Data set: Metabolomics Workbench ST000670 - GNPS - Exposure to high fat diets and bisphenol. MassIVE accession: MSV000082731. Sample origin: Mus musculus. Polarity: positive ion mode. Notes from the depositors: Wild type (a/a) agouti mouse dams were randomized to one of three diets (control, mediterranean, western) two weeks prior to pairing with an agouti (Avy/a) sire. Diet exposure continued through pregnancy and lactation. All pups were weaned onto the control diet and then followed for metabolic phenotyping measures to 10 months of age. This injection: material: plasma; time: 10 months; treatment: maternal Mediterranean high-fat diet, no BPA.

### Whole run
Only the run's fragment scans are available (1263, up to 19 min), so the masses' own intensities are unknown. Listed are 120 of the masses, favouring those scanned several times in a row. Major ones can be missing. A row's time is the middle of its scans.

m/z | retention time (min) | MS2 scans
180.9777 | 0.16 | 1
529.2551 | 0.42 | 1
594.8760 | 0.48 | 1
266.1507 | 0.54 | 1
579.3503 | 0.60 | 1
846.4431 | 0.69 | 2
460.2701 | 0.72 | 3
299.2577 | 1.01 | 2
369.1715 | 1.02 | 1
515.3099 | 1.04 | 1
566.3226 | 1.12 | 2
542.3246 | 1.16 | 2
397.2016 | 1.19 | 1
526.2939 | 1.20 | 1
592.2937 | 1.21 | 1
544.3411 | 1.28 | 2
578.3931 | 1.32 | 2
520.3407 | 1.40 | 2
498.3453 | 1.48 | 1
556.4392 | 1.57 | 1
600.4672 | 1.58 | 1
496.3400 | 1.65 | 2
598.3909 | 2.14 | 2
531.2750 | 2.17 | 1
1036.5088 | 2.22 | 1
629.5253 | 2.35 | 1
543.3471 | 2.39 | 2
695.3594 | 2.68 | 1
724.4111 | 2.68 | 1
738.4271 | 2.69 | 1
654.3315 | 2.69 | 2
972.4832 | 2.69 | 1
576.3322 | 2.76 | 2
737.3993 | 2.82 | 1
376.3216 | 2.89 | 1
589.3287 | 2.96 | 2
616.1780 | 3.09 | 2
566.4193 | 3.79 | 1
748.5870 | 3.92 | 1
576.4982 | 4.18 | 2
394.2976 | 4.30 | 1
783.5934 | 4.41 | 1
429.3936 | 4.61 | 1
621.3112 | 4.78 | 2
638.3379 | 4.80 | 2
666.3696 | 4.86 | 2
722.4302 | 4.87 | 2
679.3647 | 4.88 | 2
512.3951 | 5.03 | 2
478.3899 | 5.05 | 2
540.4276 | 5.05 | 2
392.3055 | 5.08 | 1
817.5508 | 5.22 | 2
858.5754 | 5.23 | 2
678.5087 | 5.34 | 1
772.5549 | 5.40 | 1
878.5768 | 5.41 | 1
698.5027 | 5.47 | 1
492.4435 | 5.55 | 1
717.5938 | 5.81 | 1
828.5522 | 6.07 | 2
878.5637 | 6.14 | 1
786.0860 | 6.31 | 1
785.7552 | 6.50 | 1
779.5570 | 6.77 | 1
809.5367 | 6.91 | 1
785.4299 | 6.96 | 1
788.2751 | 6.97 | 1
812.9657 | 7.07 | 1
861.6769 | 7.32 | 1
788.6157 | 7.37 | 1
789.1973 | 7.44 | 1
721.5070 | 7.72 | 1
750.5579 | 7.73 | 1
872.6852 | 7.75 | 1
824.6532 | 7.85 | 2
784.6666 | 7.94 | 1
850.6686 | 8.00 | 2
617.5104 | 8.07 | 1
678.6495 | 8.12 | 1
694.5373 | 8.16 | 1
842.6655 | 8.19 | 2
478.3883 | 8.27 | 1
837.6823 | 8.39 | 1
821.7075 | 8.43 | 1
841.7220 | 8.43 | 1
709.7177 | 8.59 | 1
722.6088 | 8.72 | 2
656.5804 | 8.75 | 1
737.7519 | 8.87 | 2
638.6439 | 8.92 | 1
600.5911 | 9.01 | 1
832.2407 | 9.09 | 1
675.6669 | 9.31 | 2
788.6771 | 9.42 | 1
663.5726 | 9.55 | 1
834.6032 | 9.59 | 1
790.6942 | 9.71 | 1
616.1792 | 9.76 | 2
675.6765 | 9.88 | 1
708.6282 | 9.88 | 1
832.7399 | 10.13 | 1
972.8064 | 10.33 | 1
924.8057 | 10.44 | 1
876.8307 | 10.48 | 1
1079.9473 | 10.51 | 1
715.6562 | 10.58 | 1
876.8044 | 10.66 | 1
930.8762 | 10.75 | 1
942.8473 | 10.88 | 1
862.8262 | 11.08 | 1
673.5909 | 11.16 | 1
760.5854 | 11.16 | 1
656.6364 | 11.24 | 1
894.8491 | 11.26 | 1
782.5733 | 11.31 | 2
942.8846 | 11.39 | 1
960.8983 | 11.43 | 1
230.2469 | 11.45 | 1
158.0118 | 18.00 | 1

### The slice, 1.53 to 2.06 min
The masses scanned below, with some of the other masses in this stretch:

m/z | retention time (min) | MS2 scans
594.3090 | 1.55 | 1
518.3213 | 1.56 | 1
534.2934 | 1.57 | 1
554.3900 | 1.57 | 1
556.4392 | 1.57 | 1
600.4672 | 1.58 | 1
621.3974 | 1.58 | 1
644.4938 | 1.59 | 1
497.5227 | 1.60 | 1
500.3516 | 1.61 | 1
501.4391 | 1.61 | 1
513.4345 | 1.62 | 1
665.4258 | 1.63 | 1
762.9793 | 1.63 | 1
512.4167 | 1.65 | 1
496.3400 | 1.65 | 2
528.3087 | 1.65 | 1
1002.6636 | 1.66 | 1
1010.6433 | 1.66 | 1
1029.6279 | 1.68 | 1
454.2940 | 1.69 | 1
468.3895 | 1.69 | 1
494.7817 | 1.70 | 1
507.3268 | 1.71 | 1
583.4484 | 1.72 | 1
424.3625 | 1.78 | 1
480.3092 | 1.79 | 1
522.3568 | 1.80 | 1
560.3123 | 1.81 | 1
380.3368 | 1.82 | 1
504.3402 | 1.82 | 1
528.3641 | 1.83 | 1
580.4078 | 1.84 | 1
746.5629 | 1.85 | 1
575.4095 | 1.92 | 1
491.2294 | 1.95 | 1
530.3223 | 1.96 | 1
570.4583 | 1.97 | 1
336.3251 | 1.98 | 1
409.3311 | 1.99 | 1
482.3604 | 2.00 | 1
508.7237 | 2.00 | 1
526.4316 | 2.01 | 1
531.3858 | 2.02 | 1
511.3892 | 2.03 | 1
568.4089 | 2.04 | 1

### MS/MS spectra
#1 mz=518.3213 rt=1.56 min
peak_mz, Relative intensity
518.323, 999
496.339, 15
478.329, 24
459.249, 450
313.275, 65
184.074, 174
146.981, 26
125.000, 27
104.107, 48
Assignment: Lipid LPC 16:0 (C24H50NO7P, [M+Na]+); chains and positions are not fixed. Estimated probability 0.92.
Peak formulas, by exact mass:
  104.107: C5H14NO+
  146.981: C2H5NaO4P+
  313.275: C19H37O3+
  459.249: C21H41NaO7P+ (C3H9N lost)
  518.323: precursor

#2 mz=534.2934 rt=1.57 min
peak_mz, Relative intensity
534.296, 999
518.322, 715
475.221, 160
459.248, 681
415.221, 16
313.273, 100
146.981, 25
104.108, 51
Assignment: Appears at about the same time as scan 1, and together they fit one molecule, C24H50NO7P, as [M+Na]+ there and [M+K]+ here. The ion is then C24H50KNO7P+.
Peak formulas, by exact mass:
  104.108: C5H14NO+
  313.273: C19H37O3+
  475.221: C21H41KO7P+ (C3H9N lost)
  534.296: precursor

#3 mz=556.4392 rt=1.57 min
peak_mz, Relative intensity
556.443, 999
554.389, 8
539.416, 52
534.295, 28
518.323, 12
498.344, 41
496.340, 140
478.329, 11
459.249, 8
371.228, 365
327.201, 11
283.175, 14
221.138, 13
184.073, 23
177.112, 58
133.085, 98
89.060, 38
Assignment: [M+NH4]+ of C28H58O9; a weak lead is Octaethylene glycol monododecyl ether, CCCCCCCCCCCCOCCOCCOCCOCCOCCOCCOCCOCCO or something close to it. Estimated probability 0.56.
Peak formulas, by exact mass:
  89.060: C4H9O2+
  133.085: C6H13O3+
  177.112: C8H17O4+
  371.228: C16H35O9+ (C12H27N lost)
  539.416: C28H59O9+ (NH3 lost)
  556.443: precursor

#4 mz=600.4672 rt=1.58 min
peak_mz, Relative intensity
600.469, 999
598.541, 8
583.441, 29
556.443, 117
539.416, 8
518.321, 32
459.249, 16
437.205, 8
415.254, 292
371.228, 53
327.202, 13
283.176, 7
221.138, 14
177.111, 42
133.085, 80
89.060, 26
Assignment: [M+NH4]+ of C30H62O10; probably Polidocanol, CCCCCCCCCCCCOCCOCCOCCOCCOCCOCCOCCOCCOCCO or a near isomer. Estimated probability 0.84.
Peak formulas, by exact mass:
  89.060: C4H9O2+
  133.085: C6H13O3+
  177.111: C8H17O4+
  221.138: C10H21O5+
  327.202: C14H31O8+
  371.228: C16H35O9+
  415.254: C18H39O10+ (C12H27N lost)
  583.441: C30H63O10+ (NH3 lost)
  600.469: precursor

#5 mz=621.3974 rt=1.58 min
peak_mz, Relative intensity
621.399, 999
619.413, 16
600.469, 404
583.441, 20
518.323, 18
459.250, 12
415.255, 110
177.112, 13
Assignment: Elutes with scan 4, and the two masses fit one molecule, C30H62O10, as [M+NH4]+ there and [M+K]+ here. So this ion is probably C30H62KO10+.

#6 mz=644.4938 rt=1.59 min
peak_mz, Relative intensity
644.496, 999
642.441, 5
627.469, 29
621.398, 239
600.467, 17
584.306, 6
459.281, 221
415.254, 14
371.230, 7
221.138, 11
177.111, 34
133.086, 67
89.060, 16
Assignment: C32H70NO11+; most likely C32H66O11 as [M+NH4]+. No structure assigned. Estimated probability 0.89.
Candidates for C32H66O11 [M+NH4]+, with the chance of each:
  CCCCCCCCCCCCOCCOCCOCCOCCOCCOCCOCCOCCOCCOCCO 35%
  CCCCCCCCCCC(C)OCCOCCOCCOCCOCCOCCOCCOCCOCCOCCO (in silico) 3%
  not listed 62%
Peak formulas, by exact mass:
  89.060: C4H9O2+
  133.086: C6H13O3+
  177.111: C8H17O4+
  221.138: C10H21O5+
  415.254: C18H39O10+
  459.281: C20H43O11+ (C12H27N lost)
  627.469: C32H67O11+ (NH3 lost)
  644.496: precursor

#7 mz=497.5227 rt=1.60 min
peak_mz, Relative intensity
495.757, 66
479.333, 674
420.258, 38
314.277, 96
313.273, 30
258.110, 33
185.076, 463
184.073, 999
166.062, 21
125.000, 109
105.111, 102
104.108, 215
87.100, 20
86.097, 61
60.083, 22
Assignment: Low-mass fragments fit 104.108 C5H14NO+, 86.097 C5H12N+. Possible markers: 104.108 (choline).

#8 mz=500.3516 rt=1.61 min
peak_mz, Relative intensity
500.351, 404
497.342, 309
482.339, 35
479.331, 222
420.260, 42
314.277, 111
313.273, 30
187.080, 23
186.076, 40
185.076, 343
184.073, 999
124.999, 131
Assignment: Ion formula probably C27H51NO5P+. Estimated probability 0.70.
Peak formulas, by exact mass:
  124.999: C2H6O4P+
  184.073: C5H15NO4P+
  500.351: precursor

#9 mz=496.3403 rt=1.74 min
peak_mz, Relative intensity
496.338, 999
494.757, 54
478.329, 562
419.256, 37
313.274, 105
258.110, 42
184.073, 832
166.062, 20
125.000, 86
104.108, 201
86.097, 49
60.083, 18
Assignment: Level 3: LPC 16:0 | C24H50NO7P | [M+H]+.
Peak formulas, by exact mass:
  86.097: C5H12N+
  104.108: C5H14NO+
  125.000: C2H6O4P+
  184.073: C5H15NO4P+
  258.110: C8H21NO6P+
  313.274: C19H37O3+ (C5H14NO4P lost)
  419.256: C21H40O6P+
  478.329: C24H49NO6P+ (H2O lost)
  496.338: precursor

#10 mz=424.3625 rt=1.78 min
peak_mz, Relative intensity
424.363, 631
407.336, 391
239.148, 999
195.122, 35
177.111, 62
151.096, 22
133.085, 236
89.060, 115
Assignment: [M+NH4]+ of C22H46O6; probably Laureth-5, CCCCCCCCCCCCOCCOCCOCCOCCOCCO or a near isomer. Estimated probability 0.78.
Peak formulas, by exact mass:
  239.148: C10H23O6+ (C12H27N lost)
  407.336: C22H47O6+ (NH3 lost)
  424.363: precursor

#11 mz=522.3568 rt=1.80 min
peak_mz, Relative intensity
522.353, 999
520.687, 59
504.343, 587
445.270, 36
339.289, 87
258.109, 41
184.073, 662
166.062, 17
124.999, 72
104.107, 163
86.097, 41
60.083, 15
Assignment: LPC 18:1, C26H52NO7P, [M+H]+; lysophosphatidylcholine by its class-specific fragments.
Peak formulas, by exact mass:
  86.097: C5H12N+
  104.107: C5H14NO+
  124.999: C2H6O4P+
  184.073: C5H15NO4P+
  258.109: C8H21NO6P+
  339.289: C21H39O3+ (C5H14NO4P lost)
  445.270: C23H42O6P+
  504.343: C26H51NO6P+ (H2O lost)
  522.353: precursor

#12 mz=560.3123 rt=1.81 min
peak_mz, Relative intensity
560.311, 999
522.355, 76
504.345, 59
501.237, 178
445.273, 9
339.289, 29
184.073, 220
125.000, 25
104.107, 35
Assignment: Elutes with scan 11, and together they fit one molecule, C26H52NO7P, as [M+H]+ there and [M+K]+ here. Likely the lipid LPC 18:1 (C26H52NO7P, [M+K]+). Estimated probability 0.84.
Peak formulas, by exact mass:
  104.107: C5H14NO+
  339.289: C21H39O3+
  501.237: C23H43KO7P+ (C3H9N lost)
  504.345: C26H51NO6P+ (HKO lost)
  560.311: precursor

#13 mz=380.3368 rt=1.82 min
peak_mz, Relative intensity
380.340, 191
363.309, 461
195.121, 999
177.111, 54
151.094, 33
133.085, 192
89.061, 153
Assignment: [M+NH4]+ of C20H42O5; probably 3,6,9,12-Tetraoxatetracosan-1-ol, CCCCCCCCCCCCOCCOCCOCCOCCO or a near isomer. Estimated probability 0.79. Class: Organooxygen compounds.
Peak formulas, by exact mass:
  195.121: C8H19O5+ (C12H27N lost)
  363.309: C20H43O5+ (NH3 lost)
  380.340: precursor

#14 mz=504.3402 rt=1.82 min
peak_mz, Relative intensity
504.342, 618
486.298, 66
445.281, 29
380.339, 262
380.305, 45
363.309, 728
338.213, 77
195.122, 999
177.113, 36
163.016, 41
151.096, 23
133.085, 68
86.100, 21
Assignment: Ion formula probably C24H52NNaO6P+. This scan alone may not settle the call.

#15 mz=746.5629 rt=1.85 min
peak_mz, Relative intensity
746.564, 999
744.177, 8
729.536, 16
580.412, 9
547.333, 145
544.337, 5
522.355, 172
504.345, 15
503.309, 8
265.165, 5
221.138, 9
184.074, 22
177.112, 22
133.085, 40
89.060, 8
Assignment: Ion formula probably C37H80NO13+. The call may need more than this one scan. Estimated probability 0.55.
Candidates for C37H76O13 [M+NH4]+, with the chance of each:
  CCCCCCCCCCCCCOCCOCCOCCOCCOCCOCCOCCOCCOCCOCCOCCOCCO 17%
  not listed 83%
Peak formulas, by exact mass:
  89.060: C4H9O2+
  133.085: C6H13O3+
  177.112: C8H17O4+
  221.138: C10H21O5+
  503.309: C22H47O12+
  547.333: C24H51O13+ (C13H29N lost)
  729.536: C37H77O13+ (NH3 lost)
  746.564: precursor

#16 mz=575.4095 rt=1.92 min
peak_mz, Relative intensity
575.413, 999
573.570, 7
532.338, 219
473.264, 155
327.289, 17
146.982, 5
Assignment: Ion formula probably C29H60NaO9+. Another ion of the same compound would help confirm this.

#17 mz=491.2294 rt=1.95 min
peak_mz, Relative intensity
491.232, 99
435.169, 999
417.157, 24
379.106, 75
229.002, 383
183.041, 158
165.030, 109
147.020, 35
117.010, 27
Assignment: Ion formula probably C23H41O7P2+. Estimated probability 0.59.
Peak formulas, by exact mass:
  165.030: C5H10O4P+
  229.002: C5H11O6P2+
  379.106: C15H25O7P2+ (C8H16 lost)
  435.169: C19H33O7P2+ (C4H8 lost)
  491.232: precursor

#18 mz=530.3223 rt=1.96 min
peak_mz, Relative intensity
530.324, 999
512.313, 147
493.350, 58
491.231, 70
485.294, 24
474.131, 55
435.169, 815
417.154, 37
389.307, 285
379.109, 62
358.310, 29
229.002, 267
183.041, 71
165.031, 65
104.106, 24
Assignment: Level 3: LPE 22:4 | C27H48NO7P | [M+H]+.
Peak formulas, by exact mass:
  165.031: C5H10O4P+
  183.041: C5H12O5P+
  389.307: C25H41O3+ (C2H8NO4P lost)
  512.313: C27H47NO6P+ (H2O lost)
  530.324: precursor

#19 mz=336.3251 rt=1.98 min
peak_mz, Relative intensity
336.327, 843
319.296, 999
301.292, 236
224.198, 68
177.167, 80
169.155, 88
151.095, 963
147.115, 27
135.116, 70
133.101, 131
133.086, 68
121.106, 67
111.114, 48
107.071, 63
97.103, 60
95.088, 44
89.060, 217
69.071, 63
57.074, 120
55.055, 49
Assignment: Ion formula probably C22H42NO+. This scan alone may not settle the call.

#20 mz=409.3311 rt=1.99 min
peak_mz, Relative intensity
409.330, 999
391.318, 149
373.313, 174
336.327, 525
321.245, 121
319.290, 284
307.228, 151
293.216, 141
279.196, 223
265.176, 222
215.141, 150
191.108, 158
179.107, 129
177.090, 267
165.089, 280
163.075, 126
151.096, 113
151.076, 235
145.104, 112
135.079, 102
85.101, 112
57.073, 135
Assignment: Neutral losses: H2O to 391.318. Low-mass fragments fit 85.101 C6H13+.

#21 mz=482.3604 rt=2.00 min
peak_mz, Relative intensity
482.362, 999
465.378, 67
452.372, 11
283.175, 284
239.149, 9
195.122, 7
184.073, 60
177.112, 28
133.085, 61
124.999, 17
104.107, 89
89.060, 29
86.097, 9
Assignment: Ion formula probably C24H53NO6P+.

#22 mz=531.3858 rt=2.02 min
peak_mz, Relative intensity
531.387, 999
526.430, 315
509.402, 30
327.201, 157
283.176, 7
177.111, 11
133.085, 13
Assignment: Composition C27H56NaO8+; not identified further. Another ion of the same compound would help confirm this.

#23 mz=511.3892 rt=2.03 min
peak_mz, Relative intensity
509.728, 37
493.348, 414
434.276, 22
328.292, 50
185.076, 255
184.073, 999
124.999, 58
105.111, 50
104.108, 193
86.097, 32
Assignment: C25H56N2O6P+; most likely C25H52NO6P as [M+NH4]+. No structure assigned. Estimated probability 0.75.
Peak formulas, by exact mass:
  104.108: C5H14NO+
  184.073: C5H15NO4P+

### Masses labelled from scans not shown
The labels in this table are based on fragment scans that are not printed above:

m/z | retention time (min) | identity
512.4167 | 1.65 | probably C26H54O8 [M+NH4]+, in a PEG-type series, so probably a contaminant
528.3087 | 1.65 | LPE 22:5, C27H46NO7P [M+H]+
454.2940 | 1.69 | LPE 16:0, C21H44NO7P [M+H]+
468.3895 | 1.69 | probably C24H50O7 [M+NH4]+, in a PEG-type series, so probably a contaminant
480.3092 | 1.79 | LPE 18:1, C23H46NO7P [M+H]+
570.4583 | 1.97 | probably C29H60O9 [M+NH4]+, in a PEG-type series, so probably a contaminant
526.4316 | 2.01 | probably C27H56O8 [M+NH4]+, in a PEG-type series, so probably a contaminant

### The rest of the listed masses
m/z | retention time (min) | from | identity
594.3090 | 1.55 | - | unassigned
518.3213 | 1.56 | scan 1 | LPC 16:0, C24H50NO7P [M+Na]+
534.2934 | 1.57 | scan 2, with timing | probably [M+K]+ of the molecule that gives 496.3400 (LPC 16:0)
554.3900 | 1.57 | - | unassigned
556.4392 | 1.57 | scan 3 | tentatively Octaethylene glycol monododecyl ether or an isomer, C28H58O9 [M+NH4]+, usually a lab contaminant
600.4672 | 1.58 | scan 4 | likely Polidocanol or an isomer, C30H62O10 [M+NH4]+, usually a lab contaminant
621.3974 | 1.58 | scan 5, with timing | probably [M+K]+ of the molecule that gives 600.4672 (likely Polidocanol or an isomer), usually a lab contaminant
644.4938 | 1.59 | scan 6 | probably C32H66O11 [M+NH4]+, in a PEG-type series, so probably a contaminant
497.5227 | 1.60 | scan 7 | unassigned
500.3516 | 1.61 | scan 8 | tentatively C27H51NO5P+
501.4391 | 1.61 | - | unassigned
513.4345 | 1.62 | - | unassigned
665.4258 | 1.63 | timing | probably [M+K]+ of the molecule that gives 644.4938 (C32H66O11), in a PEG-type series, so probably a contaminant
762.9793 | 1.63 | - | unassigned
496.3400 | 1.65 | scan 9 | LPC 16:0, C24H50NO7P [M+H]+
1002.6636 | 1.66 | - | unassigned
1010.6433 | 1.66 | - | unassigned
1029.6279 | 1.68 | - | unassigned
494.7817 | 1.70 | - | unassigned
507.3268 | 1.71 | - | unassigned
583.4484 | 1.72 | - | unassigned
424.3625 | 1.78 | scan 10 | likely Laureth-5 or an isomer, C22H46O6 [M+NH4]+, usually a lab contaminant
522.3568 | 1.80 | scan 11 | LPC 18:1, C26H52NO7P [M+H]+
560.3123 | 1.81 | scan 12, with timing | probably [M+K]+ of the molecule that gives 522.3568 (LPC 18:1)
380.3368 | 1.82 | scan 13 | likely 3,6,9,12-Tetraoxatetracosan-1-ol or an isomer, C20H42O5 [M+NH4]+, usually a lab contaminant
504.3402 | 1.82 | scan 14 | tentatively C24H52NNaO6P+
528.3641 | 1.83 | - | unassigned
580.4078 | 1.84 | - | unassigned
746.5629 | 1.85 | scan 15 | tentatively C37H80NO13+
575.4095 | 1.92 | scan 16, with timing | probably [M+Na]+ of the molecule that gives 570.4583 (C29H60O9), in a PEG-type series, so probably a contaminant
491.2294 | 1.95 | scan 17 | tentatively C23H41O7P2+
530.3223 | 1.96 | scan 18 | LPE 22:4, C27H48NO7P [M+H]+
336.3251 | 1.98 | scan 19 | tentatively C22H42NO+
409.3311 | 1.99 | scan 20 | unassigned
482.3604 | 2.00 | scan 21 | tentatively C24H53NO6P+
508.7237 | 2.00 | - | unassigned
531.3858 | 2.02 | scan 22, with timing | probably [M+Na]+ of the molecule that gives 526.4316 (C27H56O8), in a PEG-type series, so probably a contaminant
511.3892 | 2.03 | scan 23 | probably C25H52NO6P [M+NH4]+
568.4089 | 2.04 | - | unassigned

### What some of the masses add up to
- At 1.58 min, 2 masses probably come from one molecule, likely Polidocanol or an isomer (C30H62O10), usually a lab contaminant: 600.4672 [M+NH4]+ and 621.3974 [M+K]+.
- At 1.59 min, 2 masses probably come from one molecule, C32H66O11, in a PEG-type series, so probably a contaminant: 644.4938 [M+NH4]+ and 665.4258 [M+K]+.
- At 1.65 min, 2 masses probably come from one molecule, LPC 16:0 (C24H50NO7P): 496.3400 [M+H]+ and 534.2934 [M+K]+.
- At 1.80 min, 2 masses probably come from one molecule, LPC 18:1 (C26H52NO7P): 522.3568 [M+H]+ and 560.3123 [M+K]+.
- At 1.97 min, 2 masses probably come from one molecule, C29H60O9, in a PEG-type series, so probably a contaminant: 570.4583 [M+NH4]+ and 575.4095 [M+Na]+.
- At 2.01 min, 2 masses probably come from one molecule, C27H56O8, in a PEG-type series, so probably a contaminant: 526.4316 [M+NH4]+ and 531.3858 [M+Na]+.